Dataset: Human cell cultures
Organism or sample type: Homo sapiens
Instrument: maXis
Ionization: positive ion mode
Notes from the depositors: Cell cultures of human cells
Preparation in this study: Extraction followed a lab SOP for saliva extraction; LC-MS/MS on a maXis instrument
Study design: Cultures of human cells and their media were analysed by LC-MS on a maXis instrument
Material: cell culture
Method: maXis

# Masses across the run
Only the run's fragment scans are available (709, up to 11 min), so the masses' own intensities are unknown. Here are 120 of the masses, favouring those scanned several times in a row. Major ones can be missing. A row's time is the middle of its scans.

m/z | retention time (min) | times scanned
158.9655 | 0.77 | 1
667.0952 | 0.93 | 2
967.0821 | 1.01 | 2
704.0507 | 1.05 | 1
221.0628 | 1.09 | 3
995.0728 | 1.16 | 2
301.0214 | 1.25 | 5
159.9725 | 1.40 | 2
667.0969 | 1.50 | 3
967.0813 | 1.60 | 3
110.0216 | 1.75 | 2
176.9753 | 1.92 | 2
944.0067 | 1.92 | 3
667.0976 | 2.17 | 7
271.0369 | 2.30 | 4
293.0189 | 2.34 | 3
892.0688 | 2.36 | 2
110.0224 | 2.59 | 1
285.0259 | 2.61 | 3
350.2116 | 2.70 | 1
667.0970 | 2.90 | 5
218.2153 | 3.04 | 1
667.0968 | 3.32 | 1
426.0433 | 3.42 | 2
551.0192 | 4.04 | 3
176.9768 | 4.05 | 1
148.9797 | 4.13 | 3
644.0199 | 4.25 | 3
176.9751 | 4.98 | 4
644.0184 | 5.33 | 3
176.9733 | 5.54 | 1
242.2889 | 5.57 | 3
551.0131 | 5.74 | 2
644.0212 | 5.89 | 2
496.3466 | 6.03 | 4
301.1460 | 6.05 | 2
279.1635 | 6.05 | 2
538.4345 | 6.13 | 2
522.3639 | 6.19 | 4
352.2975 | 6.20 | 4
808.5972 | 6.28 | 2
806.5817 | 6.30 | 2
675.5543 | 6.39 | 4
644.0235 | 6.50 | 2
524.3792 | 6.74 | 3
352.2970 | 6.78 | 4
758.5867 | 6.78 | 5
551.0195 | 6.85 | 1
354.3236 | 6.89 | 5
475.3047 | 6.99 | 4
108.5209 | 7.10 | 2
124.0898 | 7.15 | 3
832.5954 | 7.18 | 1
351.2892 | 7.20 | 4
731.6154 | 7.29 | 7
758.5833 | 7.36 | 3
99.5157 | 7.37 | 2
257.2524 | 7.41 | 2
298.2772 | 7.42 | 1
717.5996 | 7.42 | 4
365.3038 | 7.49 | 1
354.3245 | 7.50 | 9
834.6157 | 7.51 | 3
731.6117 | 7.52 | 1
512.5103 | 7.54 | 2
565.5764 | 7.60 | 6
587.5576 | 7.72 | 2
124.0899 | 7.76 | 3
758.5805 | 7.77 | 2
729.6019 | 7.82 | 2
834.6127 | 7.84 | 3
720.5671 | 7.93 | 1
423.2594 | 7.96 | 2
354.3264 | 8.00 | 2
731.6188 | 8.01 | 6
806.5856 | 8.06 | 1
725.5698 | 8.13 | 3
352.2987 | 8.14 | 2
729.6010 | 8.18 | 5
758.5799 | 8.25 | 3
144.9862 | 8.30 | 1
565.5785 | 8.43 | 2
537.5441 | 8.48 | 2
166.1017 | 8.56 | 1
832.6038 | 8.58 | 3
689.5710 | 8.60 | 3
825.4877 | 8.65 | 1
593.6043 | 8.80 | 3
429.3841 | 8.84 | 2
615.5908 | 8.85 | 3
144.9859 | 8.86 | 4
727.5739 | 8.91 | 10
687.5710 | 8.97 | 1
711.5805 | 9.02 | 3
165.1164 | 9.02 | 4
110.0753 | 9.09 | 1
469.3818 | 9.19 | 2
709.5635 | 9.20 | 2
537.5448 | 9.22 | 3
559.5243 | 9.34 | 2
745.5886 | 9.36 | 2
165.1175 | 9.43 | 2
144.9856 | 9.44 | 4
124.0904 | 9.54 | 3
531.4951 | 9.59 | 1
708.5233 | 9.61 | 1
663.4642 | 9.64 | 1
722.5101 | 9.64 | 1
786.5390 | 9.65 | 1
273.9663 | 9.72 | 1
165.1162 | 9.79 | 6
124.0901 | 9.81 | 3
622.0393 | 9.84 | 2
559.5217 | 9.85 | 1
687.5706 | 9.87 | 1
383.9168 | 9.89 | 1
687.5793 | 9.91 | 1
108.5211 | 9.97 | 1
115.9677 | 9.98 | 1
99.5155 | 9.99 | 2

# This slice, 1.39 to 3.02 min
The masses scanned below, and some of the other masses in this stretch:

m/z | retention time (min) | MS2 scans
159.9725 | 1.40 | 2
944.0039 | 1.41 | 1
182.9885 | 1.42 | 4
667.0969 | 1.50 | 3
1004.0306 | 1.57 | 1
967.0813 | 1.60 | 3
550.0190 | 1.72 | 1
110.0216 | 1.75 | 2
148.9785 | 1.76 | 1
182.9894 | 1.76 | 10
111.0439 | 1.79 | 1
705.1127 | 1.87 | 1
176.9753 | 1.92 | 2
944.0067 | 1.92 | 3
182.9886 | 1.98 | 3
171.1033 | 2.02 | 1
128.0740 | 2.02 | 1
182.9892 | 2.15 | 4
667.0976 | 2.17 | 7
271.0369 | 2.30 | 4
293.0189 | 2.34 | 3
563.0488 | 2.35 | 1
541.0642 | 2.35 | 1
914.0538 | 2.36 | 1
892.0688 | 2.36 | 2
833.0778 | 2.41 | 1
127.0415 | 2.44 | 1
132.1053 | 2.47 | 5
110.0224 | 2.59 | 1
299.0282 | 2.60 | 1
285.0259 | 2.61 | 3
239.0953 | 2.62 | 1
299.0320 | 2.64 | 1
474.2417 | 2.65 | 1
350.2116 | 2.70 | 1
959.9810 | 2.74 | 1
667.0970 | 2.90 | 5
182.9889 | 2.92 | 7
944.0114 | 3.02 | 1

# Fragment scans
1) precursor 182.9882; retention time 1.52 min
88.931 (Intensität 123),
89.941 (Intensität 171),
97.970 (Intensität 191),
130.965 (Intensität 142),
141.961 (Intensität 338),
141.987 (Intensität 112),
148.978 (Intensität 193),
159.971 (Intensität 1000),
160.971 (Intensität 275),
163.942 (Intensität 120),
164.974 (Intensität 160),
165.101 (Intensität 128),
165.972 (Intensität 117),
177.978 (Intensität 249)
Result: Likely inorganic or metal-containing ion. This scan alone may not settle the call.

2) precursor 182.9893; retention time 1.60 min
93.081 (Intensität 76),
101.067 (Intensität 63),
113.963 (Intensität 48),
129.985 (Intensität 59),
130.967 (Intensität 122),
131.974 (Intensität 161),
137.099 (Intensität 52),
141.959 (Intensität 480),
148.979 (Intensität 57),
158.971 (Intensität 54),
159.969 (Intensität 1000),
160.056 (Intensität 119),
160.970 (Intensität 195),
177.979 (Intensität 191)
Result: Likely inorganic or metal-containing ion.

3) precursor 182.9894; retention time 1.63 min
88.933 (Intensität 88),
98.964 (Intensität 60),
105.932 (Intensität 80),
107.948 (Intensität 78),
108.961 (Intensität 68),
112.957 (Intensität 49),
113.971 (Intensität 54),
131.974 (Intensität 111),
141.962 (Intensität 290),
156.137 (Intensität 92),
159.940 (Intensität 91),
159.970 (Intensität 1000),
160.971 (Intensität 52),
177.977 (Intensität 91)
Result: Likely inorganic or metal-containing ion.

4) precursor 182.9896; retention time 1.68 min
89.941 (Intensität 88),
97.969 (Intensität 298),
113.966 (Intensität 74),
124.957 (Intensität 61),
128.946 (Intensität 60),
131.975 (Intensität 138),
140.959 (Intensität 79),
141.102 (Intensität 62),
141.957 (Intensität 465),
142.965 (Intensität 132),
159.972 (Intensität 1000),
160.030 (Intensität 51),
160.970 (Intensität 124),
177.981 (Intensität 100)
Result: Likely inorganic or metal-containing ion.

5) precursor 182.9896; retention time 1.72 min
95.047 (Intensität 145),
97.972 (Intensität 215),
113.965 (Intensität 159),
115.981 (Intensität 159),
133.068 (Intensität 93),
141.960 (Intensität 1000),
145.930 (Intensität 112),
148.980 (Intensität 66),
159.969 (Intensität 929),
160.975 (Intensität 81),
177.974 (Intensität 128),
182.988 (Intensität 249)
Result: Likely inorganic or metal-containing ion.

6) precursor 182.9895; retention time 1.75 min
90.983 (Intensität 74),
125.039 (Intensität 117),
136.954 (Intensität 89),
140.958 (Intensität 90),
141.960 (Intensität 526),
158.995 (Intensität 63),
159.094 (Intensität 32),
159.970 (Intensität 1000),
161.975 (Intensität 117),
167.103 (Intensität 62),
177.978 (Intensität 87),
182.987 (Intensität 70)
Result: Tentative composition C9H4NaOS+. This scan alone may not settle the call. Some main peaks are unassigned, so the spectrum may be mixed.

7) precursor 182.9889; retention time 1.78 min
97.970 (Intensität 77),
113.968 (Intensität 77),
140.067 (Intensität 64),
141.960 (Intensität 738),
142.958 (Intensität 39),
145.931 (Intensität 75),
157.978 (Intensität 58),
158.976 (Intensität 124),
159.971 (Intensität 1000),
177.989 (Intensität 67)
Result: Likely inorganic or metal-containing ion.

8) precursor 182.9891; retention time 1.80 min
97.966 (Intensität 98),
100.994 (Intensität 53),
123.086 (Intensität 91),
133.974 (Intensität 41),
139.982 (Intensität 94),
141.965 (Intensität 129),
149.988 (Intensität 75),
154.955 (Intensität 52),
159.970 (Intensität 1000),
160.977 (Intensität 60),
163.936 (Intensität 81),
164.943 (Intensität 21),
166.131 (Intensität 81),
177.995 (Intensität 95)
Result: Likely inorganic or metal-containing ion.

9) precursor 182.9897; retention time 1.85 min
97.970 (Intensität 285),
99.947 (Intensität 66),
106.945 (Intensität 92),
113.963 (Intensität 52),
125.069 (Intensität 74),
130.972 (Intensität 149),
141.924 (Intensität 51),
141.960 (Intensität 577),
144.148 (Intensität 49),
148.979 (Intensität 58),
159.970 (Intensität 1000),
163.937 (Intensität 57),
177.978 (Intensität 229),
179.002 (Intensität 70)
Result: Likely inorganic or metal-containing ion.

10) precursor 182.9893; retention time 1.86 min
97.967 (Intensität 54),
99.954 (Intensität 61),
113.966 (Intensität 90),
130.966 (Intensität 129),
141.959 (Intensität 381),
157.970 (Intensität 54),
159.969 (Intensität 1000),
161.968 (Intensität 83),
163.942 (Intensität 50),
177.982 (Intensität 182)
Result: Likely inorganic or metal-containing ion.

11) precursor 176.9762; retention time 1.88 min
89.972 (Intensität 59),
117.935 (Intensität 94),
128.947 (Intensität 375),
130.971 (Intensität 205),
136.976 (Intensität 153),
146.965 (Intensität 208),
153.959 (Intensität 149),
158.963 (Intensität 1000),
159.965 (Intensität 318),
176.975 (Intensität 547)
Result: Likely inorganic or metal-containing ion.

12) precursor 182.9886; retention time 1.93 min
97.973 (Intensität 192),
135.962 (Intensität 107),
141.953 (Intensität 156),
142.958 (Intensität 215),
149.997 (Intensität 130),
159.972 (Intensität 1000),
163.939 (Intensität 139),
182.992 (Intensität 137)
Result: Tentative composition C9H4NaOS+. Some main peaks are unassigned, so the spectrum may be mixed.

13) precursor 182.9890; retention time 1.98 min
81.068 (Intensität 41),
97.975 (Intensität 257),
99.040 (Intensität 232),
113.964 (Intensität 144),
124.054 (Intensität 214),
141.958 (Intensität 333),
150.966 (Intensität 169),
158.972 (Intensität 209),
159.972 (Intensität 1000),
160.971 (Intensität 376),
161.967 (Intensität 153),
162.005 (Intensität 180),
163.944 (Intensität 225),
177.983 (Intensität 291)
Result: Tentative composition C9H4NaOS+. This scan alone may not settle the call. Some main peaks are unassigned, so the spectrum may be mixed.

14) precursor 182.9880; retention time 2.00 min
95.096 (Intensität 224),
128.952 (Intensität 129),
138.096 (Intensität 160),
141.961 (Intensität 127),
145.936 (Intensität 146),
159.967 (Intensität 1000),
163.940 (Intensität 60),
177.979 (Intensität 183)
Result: Likely inorganic or metal-containing ion.

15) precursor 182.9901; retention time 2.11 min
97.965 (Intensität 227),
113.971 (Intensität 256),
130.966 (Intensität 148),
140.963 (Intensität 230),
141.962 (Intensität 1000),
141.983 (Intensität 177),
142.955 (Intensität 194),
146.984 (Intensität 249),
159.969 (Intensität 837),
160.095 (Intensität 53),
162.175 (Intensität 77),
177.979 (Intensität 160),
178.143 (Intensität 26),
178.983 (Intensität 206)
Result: Tentative composition C9H4NaOS+. This scan alone may not settle the call. Some main peaks are unassigned, so the spectrum may be mixed.

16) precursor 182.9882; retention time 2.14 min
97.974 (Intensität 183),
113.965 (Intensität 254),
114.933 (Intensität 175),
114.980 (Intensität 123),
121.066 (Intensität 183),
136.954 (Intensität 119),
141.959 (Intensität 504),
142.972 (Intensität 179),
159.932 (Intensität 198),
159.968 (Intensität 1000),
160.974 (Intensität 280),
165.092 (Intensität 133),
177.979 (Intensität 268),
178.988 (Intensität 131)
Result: Likely inorganic or metal-containing ion. This scan alone may not settle the call.

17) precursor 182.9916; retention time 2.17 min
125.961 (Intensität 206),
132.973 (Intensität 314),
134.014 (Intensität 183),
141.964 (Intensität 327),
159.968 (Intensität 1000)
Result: Likely inorganic or metal-containing ion. This scan alone may not settle the call.

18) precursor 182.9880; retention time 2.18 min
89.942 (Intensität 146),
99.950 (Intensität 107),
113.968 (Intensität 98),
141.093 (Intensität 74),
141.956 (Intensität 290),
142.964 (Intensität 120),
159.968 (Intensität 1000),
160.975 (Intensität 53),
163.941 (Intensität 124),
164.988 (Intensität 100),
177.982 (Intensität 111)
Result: Likely inorganic or metal-containing ion.

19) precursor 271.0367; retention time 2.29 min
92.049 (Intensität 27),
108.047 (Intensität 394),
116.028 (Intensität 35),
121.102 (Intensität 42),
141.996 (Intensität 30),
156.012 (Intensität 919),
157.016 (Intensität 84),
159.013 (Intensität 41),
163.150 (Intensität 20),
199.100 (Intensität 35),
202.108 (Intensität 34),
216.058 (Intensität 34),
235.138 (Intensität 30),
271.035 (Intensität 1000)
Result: [M+H]+ of C9H10N4O2S2, probably sulfamethizole, Cc1nnc(NS(=O)(=O)c2ccc(N)cc2)s1.
Chance of each structure for C9H10N4O2S2 [M+H]+:
- 70% sulfamethizole, Cc1nnc(NS(=O)(=O)c2ccc(N)cc2)s1
- 30% something else

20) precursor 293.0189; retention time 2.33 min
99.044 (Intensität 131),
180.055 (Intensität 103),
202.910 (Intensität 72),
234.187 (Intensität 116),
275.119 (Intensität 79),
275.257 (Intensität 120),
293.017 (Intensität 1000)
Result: Appears at about the same time as scan 19, and the two masses fit one molecule, C9H10N4O2S2, as [M+H]+ there and [M+Na]+ here. So this ion is probably C9H10N4NaO2S2+.

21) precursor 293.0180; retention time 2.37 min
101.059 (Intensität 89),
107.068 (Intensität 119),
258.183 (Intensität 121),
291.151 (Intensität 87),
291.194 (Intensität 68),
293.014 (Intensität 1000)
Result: Elutes with scan 19, and together they fit one molecule, C9H10N4O2S2, as [M+H]+ there and [M+Na]+ here. So this ion is probably C9H10N4NaO2S2+.

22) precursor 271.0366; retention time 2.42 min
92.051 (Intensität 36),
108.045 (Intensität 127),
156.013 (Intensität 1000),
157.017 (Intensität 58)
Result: Best structure, with high confidence: sulfamethizole, Cc1nnc(NS(=O)(=O)c2ccc(N)cc2)s1 (C9H10N4O2S2, [M+H]+). Class: Benzene and substituted derivatives.
Chance of each structure for C9H10N4O2S2 [M+H]+:
- 94% sulfamethizole, Cc1nnc(NS(=O)(=O)c2ccc(N)cc2)s1
- 6% something else

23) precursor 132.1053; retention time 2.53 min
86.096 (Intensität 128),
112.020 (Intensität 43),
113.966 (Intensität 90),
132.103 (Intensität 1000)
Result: Likely formula C6H13NO2 ([M+H]+, ion C6H14NO2+).

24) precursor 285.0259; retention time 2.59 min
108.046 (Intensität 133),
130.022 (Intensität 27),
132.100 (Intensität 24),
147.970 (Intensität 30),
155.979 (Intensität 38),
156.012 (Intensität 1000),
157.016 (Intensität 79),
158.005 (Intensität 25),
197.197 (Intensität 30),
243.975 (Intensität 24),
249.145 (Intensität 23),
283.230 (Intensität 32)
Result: [M+H]+ of C10H9ClN4O2S, probably Sulfachloropyridazine, Nc1ccc(S(=O)(=O)Nc2ccc(Cl)nn2)cc1. Class: Benzene and substituted derivatives.
Chance of each structure for C10H9ClN4O2S [M+H]+:
- 88% Sulfachloropyridazine, Nc1ccc(S(=O)(=O)Nc2ccc(Cl)nn2)cc1
- 4% Sulfaclozine, Nc1ccc(S(=O)(=O)Nc2cncc(Cl)n2)cc1
- 8% something else

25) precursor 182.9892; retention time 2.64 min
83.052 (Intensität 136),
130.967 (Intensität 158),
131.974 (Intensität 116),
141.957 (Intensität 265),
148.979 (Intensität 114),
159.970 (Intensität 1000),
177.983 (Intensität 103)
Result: Likely inorganic or metal-containing ion.

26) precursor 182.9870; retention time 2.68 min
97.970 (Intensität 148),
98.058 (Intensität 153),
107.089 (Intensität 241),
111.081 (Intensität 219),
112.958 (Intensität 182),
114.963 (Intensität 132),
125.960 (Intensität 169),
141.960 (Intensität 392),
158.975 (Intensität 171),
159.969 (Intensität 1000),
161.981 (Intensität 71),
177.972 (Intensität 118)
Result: Likely inorganic or metal-containing ion. This scan alone may not settle the call.

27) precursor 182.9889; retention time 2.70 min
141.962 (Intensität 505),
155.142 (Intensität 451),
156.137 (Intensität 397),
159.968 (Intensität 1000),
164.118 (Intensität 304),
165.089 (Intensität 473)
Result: Likely inorganic or metal-containing ion. This scan alone may not settle the call.

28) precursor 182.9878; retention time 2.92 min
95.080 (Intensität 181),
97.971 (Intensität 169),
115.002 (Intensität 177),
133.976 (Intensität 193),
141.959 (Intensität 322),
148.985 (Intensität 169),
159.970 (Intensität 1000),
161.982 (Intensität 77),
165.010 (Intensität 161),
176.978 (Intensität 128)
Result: Likely inorganic or metal-containing ion. This scan alone may not settle the call.

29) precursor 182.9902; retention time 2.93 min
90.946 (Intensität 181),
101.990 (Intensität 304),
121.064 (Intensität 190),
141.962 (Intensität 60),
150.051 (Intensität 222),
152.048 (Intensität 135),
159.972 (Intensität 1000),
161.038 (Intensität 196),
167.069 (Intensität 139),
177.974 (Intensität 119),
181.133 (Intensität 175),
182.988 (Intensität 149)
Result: Likely inorganic or metal-containing ion. This scan alone may not settle the call.

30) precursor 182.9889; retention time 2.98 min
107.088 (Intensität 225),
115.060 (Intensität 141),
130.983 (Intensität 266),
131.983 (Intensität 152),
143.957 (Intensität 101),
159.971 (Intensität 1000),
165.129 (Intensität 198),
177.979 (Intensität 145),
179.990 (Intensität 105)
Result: Likely inorganic or metal-containing ion. This scan alone may not settle the call.

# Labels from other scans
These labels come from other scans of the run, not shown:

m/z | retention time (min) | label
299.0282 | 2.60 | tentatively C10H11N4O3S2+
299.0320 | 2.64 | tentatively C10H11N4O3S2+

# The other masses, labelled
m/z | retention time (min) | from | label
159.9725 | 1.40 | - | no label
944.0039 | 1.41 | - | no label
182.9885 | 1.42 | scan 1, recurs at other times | probably an inorganic or metal-containing ion (perhaps background, or a peak's tail)
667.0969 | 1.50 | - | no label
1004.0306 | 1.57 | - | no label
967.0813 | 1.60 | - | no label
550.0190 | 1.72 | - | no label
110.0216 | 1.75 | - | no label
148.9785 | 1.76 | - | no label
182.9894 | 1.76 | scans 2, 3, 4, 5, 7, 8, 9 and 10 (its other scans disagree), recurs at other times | probably an inorganic or metal-containing ion (perhaps background, or a peak's tail)
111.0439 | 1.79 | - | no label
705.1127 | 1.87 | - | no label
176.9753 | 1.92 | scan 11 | probably an inorganic or metal-containing ion
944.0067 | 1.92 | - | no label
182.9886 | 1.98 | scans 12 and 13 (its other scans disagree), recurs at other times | tentatively C9H4NaOS+ (the spectrum may be mixed) (perhaps background, or a peak's tail)
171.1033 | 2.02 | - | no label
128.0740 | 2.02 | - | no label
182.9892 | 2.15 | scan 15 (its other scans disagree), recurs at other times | tentatively C9H4NaOS+ (the spectrum may be mixed) (perhaps background, or a peak's tail)
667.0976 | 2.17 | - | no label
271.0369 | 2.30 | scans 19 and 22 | likely sulfamethizole, C9H10N4O2S2 [M+H]+, often an added standard
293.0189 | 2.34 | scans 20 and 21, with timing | probably [M+Na]+ of the molecule that gives 271.0369 (likely sulfamethizole), often an added standard
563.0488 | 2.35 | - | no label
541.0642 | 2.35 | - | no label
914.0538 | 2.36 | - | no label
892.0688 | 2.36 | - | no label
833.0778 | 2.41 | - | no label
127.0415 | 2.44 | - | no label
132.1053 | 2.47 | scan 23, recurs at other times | probably C6H13NO2 [M+H]+ (perhaps background, or a peak's tail)
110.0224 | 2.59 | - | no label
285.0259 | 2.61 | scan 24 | likely Sulfachloropyridazine, C10H9ClN4O2S [M+H]+, often an added standard
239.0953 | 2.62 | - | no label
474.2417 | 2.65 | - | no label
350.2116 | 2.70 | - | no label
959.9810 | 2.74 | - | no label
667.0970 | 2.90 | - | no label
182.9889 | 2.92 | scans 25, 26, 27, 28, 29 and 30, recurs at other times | probably an inorganic or metal-containing ion (perhaps background, or a peak's tail)
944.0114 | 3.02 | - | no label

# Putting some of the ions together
- At 2.30 min, 2 masses probably come from one molecule, likely sulfamethizole (C9H10N4O2S2), often an added standard: 271.0369 [M+H]+ and 293.0189 [M+Na]+.